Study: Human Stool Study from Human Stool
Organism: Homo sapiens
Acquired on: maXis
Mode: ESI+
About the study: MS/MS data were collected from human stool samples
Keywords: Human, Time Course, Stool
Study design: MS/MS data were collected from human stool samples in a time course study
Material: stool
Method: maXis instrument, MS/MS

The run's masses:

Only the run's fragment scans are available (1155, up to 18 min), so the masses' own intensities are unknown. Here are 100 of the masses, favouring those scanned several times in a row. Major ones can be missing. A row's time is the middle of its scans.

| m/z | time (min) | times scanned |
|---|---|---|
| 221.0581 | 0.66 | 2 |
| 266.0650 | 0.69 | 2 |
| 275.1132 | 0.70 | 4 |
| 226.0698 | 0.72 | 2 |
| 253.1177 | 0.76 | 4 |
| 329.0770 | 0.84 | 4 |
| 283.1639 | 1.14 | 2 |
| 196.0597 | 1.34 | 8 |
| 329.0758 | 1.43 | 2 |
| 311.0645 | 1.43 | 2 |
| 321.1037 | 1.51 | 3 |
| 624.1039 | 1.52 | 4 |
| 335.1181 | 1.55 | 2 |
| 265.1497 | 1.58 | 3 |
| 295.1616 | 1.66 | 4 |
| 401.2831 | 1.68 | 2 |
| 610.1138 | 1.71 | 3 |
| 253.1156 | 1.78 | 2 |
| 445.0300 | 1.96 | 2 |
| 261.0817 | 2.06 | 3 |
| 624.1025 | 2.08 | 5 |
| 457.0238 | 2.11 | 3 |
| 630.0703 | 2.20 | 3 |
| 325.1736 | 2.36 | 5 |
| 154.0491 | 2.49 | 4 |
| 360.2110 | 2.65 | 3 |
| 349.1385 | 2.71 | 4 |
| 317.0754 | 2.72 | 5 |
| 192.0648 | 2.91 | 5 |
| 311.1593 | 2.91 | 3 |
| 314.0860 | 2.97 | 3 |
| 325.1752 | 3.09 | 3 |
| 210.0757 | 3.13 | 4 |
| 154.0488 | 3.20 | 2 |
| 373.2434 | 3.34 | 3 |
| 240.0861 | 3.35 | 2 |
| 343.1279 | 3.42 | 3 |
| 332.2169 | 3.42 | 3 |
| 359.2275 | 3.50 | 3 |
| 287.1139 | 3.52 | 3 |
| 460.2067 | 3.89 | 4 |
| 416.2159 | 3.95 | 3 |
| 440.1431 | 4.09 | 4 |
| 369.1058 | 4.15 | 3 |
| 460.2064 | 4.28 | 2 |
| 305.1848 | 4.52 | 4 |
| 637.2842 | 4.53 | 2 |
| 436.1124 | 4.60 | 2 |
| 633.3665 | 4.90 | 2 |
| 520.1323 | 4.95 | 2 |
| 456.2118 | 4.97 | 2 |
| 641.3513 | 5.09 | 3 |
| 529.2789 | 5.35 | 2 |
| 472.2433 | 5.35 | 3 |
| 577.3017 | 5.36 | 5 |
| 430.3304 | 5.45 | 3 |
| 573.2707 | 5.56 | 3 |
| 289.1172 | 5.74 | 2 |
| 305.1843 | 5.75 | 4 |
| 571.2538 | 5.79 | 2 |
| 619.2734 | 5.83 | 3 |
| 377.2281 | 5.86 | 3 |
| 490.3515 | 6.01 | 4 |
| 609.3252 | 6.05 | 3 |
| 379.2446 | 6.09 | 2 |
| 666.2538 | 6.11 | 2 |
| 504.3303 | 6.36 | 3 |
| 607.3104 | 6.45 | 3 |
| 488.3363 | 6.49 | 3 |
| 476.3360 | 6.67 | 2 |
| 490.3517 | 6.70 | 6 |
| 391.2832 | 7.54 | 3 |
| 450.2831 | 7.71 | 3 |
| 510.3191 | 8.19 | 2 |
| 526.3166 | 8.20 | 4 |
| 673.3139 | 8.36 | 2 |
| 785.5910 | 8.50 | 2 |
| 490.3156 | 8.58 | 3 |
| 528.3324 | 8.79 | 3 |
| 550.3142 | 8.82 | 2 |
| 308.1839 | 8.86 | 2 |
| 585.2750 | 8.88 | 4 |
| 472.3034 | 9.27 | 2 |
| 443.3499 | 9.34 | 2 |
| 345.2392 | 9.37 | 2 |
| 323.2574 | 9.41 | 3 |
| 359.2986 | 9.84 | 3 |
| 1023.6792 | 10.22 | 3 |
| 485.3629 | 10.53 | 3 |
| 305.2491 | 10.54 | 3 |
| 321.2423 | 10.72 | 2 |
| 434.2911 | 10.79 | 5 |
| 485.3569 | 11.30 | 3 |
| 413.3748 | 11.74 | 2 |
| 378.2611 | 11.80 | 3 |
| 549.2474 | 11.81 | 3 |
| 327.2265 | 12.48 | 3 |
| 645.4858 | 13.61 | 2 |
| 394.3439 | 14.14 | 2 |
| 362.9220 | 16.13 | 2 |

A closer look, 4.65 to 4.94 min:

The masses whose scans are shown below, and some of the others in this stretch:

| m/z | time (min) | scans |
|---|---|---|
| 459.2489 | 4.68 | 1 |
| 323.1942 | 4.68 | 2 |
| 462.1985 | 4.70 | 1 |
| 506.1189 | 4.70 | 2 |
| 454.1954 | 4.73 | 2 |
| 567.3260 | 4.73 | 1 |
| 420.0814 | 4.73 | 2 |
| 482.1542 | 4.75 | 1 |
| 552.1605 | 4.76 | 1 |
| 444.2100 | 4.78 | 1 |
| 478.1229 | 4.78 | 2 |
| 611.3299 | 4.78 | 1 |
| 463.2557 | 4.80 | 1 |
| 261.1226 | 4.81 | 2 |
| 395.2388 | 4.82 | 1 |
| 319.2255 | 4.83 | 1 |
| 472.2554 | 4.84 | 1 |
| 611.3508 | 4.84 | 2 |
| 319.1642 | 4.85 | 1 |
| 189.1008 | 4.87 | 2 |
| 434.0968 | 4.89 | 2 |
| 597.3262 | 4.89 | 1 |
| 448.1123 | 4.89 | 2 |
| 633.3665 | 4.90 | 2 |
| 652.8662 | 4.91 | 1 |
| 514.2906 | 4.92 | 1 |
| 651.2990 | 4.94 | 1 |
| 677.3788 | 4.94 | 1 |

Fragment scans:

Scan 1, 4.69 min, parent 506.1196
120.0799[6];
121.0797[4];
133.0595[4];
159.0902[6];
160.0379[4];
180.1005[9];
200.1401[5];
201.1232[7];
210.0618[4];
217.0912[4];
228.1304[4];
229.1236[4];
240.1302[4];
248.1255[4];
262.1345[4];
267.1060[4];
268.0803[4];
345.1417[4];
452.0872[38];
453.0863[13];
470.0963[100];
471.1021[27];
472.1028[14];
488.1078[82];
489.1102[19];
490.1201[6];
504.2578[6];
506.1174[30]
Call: Precursor loses H2O to 488.1078, 2 H2O to 470.0963, 3 H2O to 452.0872.

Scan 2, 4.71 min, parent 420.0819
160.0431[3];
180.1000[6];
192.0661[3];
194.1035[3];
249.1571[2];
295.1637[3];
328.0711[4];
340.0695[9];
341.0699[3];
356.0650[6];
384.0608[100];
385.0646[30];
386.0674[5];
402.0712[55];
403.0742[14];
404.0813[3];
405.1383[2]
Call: C21H14N3O7+; most likely C21H13N3O7 as [M+H]+. No structure assigned. (p = 0.71).
Annotated peaks:
328.0711 C19H10N3O3+ (loss of C2H4O4)
402.0712 C21H12N3O6+ (loss of H2O)

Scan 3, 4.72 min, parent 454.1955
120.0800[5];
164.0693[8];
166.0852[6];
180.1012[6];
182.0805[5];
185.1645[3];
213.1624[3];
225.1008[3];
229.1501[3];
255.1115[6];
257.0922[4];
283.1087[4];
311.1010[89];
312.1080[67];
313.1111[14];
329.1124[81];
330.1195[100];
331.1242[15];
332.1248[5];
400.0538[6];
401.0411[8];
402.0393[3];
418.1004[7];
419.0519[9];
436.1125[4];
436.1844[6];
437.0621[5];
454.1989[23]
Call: Formula candidates: C24H28N3O6+ 0.61. If right, neutral C24H27N3O6, [M+H]+. Assuming C24H28N3O6+: fragments: 436.1844 C24H26N3O5+, 311.1010 C17H15N2O4+, 255.1115 C15H15N2O2+, 182.0805 C9H12NO3+, 180.1012 C10H14NO2+, 166.0852 C9H12NO2+, 164.0693 C9H10NO2+, 120.0800 C8H10N+.

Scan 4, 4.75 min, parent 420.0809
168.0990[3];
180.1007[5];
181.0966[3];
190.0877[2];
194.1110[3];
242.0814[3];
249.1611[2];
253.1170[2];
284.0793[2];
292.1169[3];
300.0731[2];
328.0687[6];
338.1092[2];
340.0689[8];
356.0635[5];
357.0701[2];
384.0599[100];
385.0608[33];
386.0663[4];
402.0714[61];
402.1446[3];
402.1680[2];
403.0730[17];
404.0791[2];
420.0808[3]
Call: C21H14N3O7+; most likely C21H13N3O7 as [M+H]+. No structure assigned. (p = 0.70).
Annotated peaks:
328.0687 C19H10N3O3+ (loss of C2H4O4)
402.0714 C21H12N3O6+ (loss of H2O)
420.0808 precursor

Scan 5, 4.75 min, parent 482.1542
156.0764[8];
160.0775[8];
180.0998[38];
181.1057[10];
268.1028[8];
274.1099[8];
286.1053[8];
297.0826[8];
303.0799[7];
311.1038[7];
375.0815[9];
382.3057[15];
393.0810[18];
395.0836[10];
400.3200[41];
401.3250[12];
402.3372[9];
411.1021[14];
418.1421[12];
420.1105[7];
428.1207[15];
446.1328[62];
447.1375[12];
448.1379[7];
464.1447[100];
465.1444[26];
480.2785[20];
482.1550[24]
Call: Precursor loses H2O to 464.1447, 2 H2O to 446.1328, 3 H2O to 428.1207.

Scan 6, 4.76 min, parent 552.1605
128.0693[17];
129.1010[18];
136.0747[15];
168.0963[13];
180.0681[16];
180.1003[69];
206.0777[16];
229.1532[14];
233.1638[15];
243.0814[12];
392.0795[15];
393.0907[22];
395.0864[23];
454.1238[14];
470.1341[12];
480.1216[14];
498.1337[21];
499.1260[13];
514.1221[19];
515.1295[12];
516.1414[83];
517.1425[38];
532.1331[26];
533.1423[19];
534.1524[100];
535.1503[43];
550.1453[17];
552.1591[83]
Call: Precursor loses H2O to 534.1524, 2 H2O to 516.1414. Formula candidates: C24H27FN3O11+ 0.19; C27H26N3O10+ 0.09.

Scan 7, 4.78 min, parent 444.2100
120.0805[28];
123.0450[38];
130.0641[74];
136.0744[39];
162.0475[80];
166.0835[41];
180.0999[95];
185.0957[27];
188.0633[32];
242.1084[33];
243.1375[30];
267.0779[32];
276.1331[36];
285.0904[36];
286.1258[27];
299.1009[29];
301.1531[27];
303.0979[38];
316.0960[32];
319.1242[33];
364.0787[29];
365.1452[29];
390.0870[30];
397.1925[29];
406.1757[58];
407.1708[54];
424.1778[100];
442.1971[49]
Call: Fragments with one fitting formula: 120.0805 C8H10N+. Often a marker: 120.0805 (phenylalanine immonium); isomers are possible.

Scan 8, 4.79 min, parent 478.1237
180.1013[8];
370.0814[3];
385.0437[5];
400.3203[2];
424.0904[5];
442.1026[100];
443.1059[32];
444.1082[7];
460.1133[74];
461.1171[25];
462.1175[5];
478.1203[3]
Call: Precursor loses H2O to 460.1133, 2 H2O to 442.1026. Formula candidates: C24H20N3O8+ 0.12.

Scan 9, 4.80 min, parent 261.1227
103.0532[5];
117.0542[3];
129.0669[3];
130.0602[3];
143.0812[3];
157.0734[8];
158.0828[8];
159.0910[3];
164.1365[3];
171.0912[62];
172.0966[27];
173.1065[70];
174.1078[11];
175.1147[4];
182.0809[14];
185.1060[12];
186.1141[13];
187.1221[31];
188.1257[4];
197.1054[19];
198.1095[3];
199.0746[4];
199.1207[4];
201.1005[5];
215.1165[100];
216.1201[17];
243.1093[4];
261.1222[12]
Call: C14H17N2O3+; most likely C14H16N2O3 as [M+H]+. No structure assigned. (p = 0.97). Class: Benzimidazoles.
Structure candidates for C14H16N2O3 [M+H]+, most likely first:
Cc1cc2nc(C3CCC(C(=O)O)O3)[nH]c2cc1C: 0.13
Cc1cc(C)c2nc(C3CCC(C(=O)O)O3)[nH]c2c1: 0.04
something else: 0.83
Annotated peaks:
103.0532 C8H7+ (loss of C6H10N2O3)
171.0912 C11H11N2+ (loss of C3H6O3)
173.1065 C11H13N2+ (loss of C3H4O3)
182.0809 C9H12NO3+ (loss of C5H5N)
185.1060 C12H13N2+ (loss of C2H4O3)
187.1221 C12H15N2+ (loss of C2H2O3)
197.1054 C13H13N2+ (loss of CH2O2 + H2O)
199.1207 C13H15N2+ (loss of CH2O3)
201.1005 C12H13N2O+ (loss of C2H4O2)
215.1165 C13H15N2O+ (loss of CH2O2)
261.1222 precursor

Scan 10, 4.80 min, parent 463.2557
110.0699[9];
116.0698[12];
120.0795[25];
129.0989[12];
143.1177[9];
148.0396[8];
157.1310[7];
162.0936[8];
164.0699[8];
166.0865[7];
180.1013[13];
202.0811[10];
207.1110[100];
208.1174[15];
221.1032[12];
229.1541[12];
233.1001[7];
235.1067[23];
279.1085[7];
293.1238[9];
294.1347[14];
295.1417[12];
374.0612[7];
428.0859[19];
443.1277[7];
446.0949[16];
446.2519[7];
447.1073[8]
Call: Fragments with one fitting formula: 116.0698 C5H10NO2+.

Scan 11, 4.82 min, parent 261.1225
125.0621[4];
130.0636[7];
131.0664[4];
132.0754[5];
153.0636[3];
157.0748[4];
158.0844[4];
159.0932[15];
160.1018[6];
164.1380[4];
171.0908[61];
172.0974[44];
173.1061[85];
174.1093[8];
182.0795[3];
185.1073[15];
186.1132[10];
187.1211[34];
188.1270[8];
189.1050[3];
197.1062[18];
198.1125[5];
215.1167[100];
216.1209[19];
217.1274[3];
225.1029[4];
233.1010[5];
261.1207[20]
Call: C14H17N2O3+; most likely C14H16N2O3 as [M+H]+. No structure assigned. (p = 0.97). Class: Benzimidazoles.
Structure candidates for C14H16N2O3 [M+H]+, most likely first:
Cc1cc2nc(C3CCC(C(=O)O)O3)[nH]c2cc1C: 0.13
Cc1cc(C)c2nc(C3CCC(C(=O)O)O3)[nH]c2c1: 0.04
something else: 0.83
Annotated peaks:
130.0636 C9H8N+ (loss of C5H9NO3)
157.0748 C10H9N2+ (loss of C4H8O3)
171.0908 C11H11N2+ (loss of C3H6O3)
172.0974 C8H14NO3+ (loss of C6H3N)
173.1061 C11H13N2+ (loss of C3H4O3)
185.1073 C12H13N2+ (loss of C2H4O3)
187.1211 C12H15N2+ (loss of C2H2O3)
197.1062 C13H13N2+ (loss of CH2O2 + H2O)
215.1167 C13H15N2O+ (loss of CH2O2)
261.1207 precursor

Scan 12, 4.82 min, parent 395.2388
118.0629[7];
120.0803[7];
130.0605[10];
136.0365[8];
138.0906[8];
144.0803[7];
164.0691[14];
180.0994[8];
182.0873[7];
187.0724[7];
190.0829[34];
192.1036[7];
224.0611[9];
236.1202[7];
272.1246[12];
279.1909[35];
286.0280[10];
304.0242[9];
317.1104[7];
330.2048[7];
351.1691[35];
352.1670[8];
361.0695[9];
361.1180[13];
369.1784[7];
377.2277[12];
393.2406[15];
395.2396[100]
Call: Precursor loses H2O to 377.2277. Fragments with one fitting formula: 144.0803 C10H10N+, 120.0803 C8H10N+. Often a marker: 120.0803 (phenylalanine immonium); isomers are possible.

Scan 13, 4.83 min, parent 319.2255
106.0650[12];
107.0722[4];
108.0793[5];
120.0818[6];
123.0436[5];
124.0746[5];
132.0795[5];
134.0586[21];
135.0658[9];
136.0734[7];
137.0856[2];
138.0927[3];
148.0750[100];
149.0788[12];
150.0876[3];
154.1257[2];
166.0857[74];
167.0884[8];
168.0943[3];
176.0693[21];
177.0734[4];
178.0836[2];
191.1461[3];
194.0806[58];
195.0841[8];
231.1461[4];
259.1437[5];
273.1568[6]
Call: Best ion formula, uncertain: C20H31O3+. This spectrum alone may not be enough to confirm it. Some main peaks are unassigned, so the spectrum may be mixed.

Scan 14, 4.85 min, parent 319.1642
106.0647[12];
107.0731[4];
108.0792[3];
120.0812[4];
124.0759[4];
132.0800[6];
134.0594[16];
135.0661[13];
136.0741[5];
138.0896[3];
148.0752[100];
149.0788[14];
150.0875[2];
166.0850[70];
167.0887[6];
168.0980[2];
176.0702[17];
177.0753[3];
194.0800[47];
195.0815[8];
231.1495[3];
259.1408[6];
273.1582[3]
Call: C17H23N2O4+; most likely C17H22N2O4 as [M+H]+. No structure assigned. (p = 0.88).
Annotated peaks:
106.0647 C7H8N+
124.0759 C7H10NO+ (loss of C10H13NO3)
132.0800 C9H10N+ (loss of C8H13NO4)
134.0594 C8H8NO+ (loss of C9H15NO3)
136.0741 C8H10NO+ (loss of C9H13NO3)
148.0752 C9H10NO+ (loss of C8H13NO3)
166.0850 C9H12NO2+ (loss of C8H11NO2)
176.0702 C10H10NO2+ (loss of C7H13NO2)
194.0800 C10H12NO3+ (loss of C7H11NO)
259.1408 C15H19N2O2+ (loss of C2H4O2)

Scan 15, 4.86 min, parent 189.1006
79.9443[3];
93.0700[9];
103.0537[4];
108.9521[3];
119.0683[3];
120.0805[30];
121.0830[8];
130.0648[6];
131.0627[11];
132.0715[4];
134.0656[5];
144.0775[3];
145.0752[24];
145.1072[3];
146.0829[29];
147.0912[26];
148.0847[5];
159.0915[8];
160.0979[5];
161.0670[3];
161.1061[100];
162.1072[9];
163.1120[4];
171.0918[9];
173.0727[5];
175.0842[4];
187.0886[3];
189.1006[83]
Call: C11H13N2O+; most likely C11H12N2O as [M+H]+. No structure assigned. (p = 0.83).
Structure candidates for C11H12N2O [M+H]+, most likely first:
Antipyrine, Cc1cc(=O)n(-c2ccccc2)n1C: 0.20
something else: 0.80
Annotated peaks:
93.0700 C7H9+ (loss of C4H4N2O)
103.0537 C8H7+ (loss of C3H6N2O)
120.0805 C8H10N+ (loss of C3H3NO)
130.0648 C9H8N+ (loss of C2H5NO)
145.0752 C9H9N2+ (loss of C2H4O)
147.0912 C9H11N2+ (loss of C2H2O)
159.0915 C10H11N2+ (loss of CH2O)
161.1061 C10H13N2+ (loss of CO)
171.0918 C11H11N2+ (loss of H2O)
175.0842 C10H11N2O+ (loss of CH2)
189.1006 precursor

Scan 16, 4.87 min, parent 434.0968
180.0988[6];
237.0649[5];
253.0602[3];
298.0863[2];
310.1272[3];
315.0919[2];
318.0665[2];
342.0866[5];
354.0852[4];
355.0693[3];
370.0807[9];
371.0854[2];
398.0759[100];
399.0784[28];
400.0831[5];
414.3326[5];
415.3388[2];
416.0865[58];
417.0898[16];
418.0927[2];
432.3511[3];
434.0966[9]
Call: Precursor loses H2O to 416.0865, 2 H2O to 398.0759.

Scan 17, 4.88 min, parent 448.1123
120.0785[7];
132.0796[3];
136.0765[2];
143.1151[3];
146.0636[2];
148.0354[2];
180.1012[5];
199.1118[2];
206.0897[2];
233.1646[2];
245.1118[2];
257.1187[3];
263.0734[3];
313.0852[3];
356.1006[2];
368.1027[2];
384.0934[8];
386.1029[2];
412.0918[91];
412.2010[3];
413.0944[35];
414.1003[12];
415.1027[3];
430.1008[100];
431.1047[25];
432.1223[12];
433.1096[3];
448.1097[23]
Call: Formula C16H14FN9O6 ([M+H]+), rings plus double bonds: 14. No structure assigned.
Annotated peaks:
384.0934 C15H11FN9O3+ (loss of CH2O2 + H2O)
412.0918 C16H11FN9O4+ (loss of 2 H2O)
430.1008 C16H13FN9O5+ (loss of H2O)
448.1097 precursor

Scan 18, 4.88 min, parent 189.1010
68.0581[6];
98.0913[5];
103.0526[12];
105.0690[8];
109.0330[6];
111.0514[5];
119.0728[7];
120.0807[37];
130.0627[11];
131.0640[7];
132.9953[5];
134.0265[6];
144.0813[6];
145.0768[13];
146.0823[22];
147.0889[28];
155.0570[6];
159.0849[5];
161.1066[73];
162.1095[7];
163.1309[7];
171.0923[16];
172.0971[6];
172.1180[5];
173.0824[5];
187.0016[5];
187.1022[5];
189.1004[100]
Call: C11H13N2O+; most likely C11H12N2O as [M+H]+. No structure assigned. A better scan would help confirm this. (p = 0.83).
Structure candidates for C11H12N2O [M+H]+, most likely first:
Antipyrine, Cc1cc(=O)n(-c2ccccc2)n1C: 0.17
something else: 0.83
Annotated peaks:
103.0526 C8H7+ (loss of C3H6N2O)
105.0690 C8H9+ (loss of C3H4N2O)
120.0807 C8H10N+ (loss of C3H3NO)
144.0813 C10H10N+ (loss of CH3NO)
161.1066 C10H13N2+ (loss of CO)
189.1004 precursor

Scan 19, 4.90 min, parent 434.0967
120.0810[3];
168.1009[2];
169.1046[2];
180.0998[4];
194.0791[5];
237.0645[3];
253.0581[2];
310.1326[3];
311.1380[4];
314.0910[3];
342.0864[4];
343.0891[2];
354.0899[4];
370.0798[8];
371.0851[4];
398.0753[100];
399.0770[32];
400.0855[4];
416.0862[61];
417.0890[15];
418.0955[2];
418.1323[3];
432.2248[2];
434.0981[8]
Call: Precursor loses H2O to 416.0862, 2 H2O to 398.0753.

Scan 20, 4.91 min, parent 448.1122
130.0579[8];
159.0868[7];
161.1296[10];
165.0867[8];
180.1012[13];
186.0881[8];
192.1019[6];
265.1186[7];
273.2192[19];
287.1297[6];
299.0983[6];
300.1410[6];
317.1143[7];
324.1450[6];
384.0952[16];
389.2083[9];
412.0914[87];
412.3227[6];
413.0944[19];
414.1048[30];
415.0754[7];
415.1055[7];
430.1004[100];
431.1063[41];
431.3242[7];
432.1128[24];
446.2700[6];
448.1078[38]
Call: Precursor loses H2O to 430.1004, 2 H2O to 412.0914, CH2O2 + H2O to 384.0952. Formula candidates: C20H24ClNNaO7+ 0.61. If right, neutral C20H24ClNO7, [M+Na]+. Assuming C20H24ClNNaO7+: peaks explained: 430.1004 C20H22ClNNaO6+, 384.0952 C19H20ClNNaO4+, 192.1019 C11H14NO2+, 186.0881 C10H13NNaO+, 180.1012 C10H14NO2+, 165.0867 C8H14NaO2+.

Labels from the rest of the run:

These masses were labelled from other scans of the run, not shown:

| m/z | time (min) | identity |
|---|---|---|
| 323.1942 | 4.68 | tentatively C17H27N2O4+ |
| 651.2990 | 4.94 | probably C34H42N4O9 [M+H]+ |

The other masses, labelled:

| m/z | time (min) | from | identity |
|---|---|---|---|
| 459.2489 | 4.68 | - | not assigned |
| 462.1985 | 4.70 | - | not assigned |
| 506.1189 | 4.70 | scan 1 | not assigned |
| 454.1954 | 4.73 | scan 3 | not assigned |
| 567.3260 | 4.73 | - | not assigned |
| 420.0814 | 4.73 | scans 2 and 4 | probably C21H13N3O7 [M+H]+ |
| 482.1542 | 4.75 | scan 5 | not assigned |
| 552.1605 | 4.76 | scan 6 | not assigned |
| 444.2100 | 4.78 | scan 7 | not assigned |
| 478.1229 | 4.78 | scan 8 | not assigned |
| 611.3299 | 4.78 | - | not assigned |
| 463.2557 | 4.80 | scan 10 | not assigned |
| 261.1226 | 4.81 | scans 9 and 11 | probably C14H16N2O3 [M+H]+ |
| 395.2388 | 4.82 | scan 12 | not assigned |
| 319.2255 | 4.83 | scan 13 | tentatively C20H31O3+ (the spectrum may be mixed) |
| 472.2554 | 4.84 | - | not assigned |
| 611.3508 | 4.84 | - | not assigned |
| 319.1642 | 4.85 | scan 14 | probably C17H22N2O4 [M+H]+ |
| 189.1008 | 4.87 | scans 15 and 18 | probably C11H12N2O [M+H]+ |
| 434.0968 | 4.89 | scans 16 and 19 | not assigned |
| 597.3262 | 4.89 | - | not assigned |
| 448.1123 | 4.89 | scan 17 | probably C16H14FN9O6 [M+H]+ |
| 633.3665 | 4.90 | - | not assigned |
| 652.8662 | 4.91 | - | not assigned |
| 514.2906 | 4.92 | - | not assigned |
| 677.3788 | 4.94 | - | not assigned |